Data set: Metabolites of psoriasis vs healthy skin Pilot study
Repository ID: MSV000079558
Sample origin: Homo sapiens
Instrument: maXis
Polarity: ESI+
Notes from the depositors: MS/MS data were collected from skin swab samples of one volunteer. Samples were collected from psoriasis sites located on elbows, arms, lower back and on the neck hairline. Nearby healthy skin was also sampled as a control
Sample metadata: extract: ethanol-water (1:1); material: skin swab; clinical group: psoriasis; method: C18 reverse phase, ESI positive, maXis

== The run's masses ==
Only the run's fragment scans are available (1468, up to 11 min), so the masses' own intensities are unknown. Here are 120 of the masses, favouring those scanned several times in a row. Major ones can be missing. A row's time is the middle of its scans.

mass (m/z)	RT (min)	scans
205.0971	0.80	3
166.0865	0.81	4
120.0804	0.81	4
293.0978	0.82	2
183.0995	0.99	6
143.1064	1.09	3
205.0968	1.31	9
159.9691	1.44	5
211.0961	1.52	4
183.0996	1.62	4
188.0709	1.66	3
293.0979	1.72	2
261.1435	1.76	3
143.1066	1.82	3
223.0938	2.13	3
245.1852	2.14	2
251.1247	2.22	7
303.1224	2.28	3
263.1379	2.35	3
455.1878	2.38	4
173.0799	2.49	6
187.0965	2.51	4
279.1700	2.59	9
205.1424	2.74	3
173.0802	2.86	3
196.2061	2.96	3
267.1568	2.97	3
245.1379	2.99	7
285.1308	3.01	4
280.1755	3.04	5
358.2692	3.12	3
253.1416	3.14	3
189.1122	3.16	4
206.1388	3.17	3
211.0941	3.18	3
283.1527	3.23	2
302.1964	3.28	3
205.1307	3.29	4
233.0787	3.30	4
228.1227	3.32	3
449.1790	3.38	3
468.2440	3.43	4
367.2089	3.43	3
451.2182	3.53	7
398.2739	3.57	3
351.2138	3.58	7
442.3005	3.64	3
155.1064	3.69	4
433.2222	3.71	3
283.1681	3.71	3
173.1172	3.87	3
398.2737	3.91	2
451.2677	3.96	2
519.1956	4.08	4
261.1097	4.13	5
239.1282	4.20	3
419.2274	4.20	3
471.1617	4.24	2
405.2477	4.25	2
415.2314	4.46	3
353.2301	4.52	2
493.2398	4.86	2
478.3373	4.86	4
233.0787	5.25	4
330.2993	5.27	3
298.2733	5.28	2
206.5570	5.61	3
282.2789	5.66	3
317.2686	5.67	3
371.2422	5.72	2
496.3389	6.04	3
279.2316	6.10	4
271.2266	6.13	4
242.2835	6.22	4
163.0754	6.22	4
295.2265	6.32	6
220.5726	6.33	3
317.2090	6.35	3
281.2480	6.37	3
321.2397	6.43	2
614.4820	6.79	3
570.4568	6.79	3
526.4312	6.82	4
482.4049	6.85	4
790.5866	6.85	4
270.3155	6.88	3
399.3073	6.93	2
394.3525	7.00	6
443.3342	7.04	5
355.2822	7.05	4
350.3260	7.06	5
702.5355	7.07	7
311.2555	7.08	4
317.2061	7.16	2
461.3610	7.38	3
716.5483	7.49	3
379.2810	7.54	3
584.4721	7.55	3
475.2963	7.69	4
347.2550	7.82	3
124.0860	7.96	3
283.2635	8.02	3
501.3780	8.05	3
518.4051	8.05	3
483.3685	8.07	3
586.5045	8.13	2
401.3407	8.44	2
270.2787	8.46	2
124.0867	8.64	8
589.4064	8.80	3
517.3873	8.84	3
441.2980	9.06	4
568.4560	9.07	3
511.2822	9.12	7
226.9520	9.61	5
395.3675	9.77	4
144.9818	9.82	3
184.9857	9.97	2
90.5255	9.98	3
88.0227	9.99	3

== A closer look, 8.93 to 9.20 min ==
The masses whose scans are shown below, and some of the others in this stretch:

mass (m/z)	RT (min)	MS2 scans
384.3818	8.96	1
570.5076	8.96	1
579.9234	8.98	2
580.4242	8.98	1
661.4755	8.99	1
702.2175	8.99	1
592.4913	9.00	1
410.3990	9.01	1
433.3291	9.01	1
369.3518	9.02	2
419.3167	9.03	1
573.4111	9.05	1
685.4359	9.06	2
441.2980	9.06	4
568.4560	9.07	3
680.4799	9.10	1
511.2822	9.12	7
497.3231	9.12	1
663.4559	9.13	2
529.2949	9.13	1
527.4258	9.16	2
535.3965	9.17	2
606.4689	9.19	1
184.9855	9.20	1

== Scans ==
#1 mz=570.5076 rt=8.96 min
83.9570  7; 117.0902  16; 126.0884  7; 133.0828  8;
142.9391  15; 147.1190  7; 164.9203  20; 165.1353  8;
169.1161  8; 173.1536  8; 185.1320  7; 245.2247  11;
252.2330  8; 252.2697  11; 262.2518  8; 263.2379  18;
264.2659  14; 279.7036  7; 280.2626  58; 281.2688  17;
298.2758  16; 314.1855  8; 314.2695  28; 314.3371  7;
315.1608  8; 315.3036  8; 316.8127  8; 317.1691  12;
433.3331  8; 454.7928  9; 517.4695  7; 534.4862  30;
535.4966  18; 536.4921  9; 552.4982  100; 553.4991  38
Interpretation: Best ion formula, uncertain: C34H68NO5+.
Peaks: 552.4982: C34H66NO4+ (H2O lost) | 534.4862: C34H64NO3+ (2 H2O lost) | 314.2695: C18H36NO3+ | 280.2626: C18H34NO+ | 263.2379: C18H31O+ | 262.2518: C18H32N+ | 252.2330: C16H30NO+ | 185.1320: C14H17+ | 173.1536: C10H21O2+ | 117.0902: C6H13O2+

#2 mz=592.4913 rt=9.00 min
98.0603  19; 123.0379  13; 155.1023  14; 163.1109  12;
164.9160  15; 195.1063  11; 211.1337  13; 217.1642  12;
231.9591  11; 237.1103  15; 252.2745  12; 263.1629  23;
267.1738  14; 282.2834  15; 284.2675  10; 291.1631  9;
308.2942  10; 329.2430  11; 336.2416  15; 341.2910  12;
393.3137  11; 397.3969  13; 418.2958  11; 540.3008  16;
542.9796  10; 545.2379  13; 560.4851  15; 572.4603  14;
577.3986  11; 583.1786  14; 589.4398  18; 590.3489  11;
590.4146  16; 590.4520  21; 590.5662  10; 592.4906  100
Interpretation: Best ion formula, uncertain: C34H67NNaO5+. Another ion of the same compound would help confirm this.

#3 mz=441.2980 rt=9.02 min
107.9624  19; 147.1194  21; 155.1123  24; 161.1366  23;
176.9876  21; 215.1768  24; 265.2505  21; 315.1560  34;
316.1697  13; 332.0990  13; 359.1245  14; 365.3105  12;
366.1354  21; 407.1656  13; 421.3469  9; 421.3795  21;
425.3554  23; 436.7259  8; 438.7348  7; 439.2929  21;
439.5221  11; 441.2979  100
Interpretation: Best ion formula, uncertain: C26H42NaO4+.

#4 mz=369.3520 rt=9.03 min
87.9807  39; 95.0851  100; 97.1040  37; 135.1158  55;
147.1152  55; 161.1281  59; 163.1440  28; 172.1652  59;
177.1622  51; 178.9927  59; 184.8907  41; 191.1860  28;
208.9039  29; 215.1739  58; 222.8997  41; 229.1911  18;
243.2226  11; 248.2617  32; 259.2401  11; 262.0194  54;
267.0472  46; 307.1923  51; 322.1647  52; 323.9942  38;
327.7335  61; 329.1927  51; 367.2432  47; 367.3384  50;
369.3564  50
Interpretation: Low-mass fragments fit 163.1440 C7H19N2O2+, 95.0851 C7H11+. No formula scored well. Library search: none.

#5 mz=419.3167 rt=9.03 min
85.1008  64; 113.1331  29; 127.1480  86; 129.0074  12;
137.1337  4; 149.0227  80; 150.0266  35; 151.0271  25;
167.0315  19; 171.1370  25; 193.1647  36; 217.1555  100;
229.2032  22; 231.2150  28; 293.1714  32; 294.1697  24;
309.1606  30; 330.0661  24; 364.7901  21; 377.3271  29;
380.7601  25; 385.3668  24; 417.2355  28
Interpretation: Likely formula C26H42O4 ([M+H]+, ion C26H43O4+). Much of the strong signal is not assigned to this ion.

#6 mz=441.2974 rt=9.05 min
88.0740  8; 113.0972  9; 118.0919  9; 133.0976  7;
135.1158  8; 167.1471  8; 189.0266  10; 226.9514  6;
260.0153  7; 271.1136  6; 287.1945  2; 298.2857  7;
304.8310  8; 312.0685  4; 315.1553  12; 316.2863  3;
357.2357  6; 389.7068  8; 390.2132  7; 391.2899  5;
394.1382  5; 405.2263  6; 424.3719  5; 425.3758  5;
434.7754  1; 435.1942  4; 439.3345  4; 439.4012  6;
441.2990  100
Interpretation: Appears at about the same time as scan 5, and together they fit one molecule, C26H42O4, as [M+H]+ there and [M+Na]+ here. The ion is then C26H42NaO4+.

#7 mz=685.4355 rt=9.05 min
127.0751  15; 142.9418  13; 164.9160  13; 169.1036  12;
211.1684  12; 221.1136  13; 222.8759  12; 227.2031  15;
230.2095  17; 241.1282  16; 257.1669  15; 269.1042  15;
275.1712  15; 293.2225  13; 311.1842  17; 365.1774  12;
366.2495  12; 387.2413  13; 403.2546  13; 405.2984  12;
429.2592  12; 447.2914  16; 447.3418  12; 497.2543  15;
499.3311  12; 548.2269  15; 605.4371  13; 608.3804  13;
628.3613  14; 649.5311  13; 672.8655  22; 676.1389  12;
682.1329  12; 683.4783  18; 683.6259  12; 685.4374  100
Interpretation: Best ion formula, uncertain: C42H63NaO4P+. Another ion of the same compound would help confirm this.

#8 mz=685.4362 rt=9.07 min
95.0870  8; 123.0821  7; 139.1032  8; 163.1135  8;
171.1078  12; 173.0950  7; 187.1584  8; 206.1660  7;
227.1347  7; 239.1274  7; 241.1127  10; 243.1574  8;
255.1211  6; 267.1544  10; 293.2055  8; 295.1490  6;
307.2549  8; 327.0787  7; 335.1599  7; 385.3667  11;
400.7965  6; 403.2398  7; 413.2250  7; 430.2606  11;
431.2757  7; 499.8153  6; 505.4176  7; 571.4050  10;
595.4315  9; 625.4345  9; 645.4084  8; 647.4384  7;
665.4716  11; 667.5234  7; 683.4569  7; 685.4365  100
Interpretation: Composition C42H63NaO4P+; not identified further. Another ion of the same compound would help confirm this.

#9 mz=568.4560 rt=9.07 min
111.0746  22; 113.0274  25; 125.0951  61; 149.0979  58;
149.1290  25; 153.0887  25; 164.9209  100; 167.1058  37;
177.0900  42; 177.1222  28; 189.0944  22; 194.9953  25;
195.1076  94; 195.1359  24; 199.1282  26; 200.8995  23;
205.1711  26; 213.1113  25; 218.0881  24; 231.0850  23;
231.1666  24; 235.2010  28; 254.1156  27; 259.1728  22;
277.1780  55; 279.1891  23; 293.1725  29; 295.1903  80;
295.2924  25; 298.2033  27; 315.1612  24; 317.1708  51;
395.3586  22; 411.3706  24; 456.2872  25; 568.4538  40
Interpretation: No formula scored well. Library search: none.

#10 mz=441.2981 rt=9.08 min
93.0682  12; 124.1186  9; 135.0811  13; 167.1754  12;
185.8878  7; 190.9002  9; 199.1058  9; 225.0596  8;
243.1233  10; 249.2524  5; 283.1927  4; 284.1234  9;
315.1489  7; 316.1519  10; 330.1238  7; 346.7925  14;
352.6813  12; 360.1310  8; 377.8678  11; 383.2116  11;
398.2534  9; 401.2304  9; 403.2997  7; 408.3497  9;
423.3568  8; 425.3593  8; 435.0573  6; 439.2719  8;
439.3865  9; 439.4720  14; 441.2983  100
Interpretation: Elutes with scan 5, and together they fit one molecule, C26H42O4, as [M+H]+ there and [M+Na]+ here. The ion is then C26H42NaO4+.

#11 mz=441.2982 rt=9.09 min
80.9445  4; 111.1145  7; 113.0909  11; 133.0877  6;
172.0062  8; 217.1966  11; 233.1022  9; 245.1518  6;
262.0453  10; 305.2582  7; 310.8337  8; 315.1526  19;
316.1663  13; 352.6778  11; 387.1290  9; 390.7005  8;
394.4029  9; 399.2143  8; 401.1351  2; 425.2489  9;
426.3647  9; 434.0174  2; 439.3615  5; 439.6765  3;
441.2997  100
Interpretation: Comes out with scan 5, and the two masses fit one molecule, C26H42O4, as [M+H]+ there and [M+Na]+ here. That would make the ion C26H42NaO4+.

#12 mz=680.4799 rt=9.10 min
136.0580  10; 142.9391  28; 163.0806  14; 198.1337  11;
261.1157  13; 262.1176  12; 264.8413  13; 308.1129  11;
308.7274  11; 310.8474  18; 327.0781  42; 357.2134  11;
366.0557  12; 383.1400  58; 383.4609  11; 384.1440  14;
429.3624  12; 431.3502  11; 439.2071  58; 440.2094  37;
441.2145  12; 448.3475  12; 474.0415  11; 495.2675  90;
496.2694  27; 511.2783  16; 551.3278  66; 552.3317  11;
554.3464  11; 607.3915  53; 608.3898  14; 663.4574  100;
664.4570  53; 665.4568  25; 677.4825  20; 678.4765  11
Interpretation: Best ion formula, uncertain: C42H67NO4P+. Another ion of the same compound would help confirm this.

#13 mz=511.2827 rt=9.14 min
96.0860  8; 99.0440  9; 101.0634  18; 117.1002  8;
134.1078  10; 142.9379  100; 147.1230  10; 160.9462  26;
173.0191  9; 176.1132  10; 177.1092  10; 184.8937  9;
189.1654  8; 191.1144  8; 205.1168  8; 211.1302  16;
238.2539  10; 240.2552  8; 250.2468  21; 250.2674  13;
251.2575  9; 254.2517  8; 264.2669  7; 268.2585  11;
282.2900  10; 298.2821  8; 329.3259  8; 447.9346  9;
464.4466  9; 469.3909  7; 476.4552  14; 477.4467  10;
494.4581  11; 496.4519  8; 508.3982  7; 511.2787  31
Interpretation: Low-mass fragments fit 99.0440 C5H7O2+. No formula scored well. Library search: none.

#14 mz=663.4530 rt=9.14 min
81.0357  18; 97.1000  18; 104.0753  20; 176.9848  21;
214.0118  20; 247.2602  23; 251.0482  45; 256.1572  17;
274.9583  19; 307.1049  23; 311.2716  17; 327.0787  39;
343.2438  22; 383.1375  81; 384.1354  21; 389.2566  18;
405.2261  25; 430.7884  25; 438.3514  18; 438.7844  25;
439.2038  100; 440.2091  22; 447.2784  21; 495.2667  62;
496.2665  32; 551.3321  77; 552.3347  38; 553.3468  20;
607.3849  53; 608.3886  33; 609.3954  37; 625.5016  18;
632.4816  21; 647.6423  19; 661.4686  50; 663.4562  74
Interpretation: [M+H]+ of C42H63O4P; a weak lead is Tris(2,4-di-tert-butylphenyl)phosphate, CC(C)(C)c1ccc(OP(=O)(Oc2ccc(C(C)(C)C)cc2C(C)(C)C)Oc2ccc(C(C)(C)C)cc2C(C)(C)C)c(C(C)(C)C)c1 or something close to it.

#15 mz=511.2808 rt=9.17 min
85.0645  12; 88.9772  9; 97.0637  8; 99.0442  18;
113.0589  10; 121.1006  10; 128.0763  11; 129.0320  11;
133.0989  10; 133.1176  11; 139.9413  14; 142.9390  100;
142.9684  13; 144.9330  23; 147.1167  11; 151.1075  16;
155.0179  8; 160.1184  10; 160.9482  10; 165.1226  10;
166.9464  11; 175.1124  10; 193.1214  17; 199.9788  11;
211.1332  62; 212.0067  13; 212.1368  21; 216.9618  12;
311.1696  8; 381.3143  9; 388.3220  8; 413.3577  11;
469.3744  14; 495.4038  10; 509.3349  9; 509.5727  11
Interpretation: Low-mass fragments fit 151.1075 C5H15N2O3+, 147.1167 C11H15+, 121.1006 C9H13+, 99.0442 C5H7O2+. No formula scored well. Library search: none.

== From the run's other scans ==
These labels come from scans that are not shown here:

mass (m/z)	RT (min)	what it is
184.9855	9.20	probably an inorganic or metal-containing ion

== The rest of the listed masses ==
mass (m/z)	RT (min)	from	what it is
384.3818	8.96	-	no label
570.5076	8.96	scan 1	tentatively C34H68NO5+
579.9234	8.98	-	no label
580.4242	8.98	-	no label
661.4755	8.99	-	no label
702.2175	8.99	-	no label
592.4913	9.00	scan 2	tentatively C34H67NNaO5+
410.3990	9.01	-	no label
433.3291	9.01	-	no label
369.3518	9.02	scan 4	no label
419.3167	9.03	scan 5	probably C26H42O4 [M+H]+ (the spectrum may be mixed)
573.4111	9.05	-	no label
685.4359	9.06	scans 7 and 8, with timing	probably [M+Na]+ of the molecule that gives 663.4559 (tentatively Tris(2,4-di-tert-butylphenyl)phosphate or an isomer), usually a lab contaminant
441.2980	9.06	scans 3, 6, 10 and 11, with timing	probably [M+Na]+ of the molecule that gives 419.3167 (C26H42O4)
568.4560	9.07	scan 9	no label
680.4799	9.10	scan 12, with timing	probably [M+NH4]+ of the molecule that gives 663.4559 (tentatively Tris(2,4-di-tert-butylphenyl)phosphate or an isomer), usually a lab contaminant
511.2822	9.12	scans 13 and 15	no label
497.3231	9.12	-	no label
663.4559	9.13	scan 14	tentatively Tris(2,4-di-tert-butylphenyl)phosphate or an isomer, C42H63O4P [M+H]+, usually a lab contaminant
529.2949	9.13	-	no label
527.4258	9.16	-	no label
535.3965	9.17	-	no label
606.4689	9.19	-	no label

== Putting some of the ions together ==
- At 9.03 min, 2 masses probably come from one molecule, C26H42O4: 419.3167 [M+H]+ and 441.2980 [M+Na]+.
- At 9.13 min, 3 masses probably come from one molecule, tentatively Tris(2,4-di-tert-butylphenyl)phosphate or an isomer (C42H63O4P), usually a lab contaminant: 663.4559 [M+H]+, 685.4359 [M+Na]+ and 680.4799 [M+NH4]+.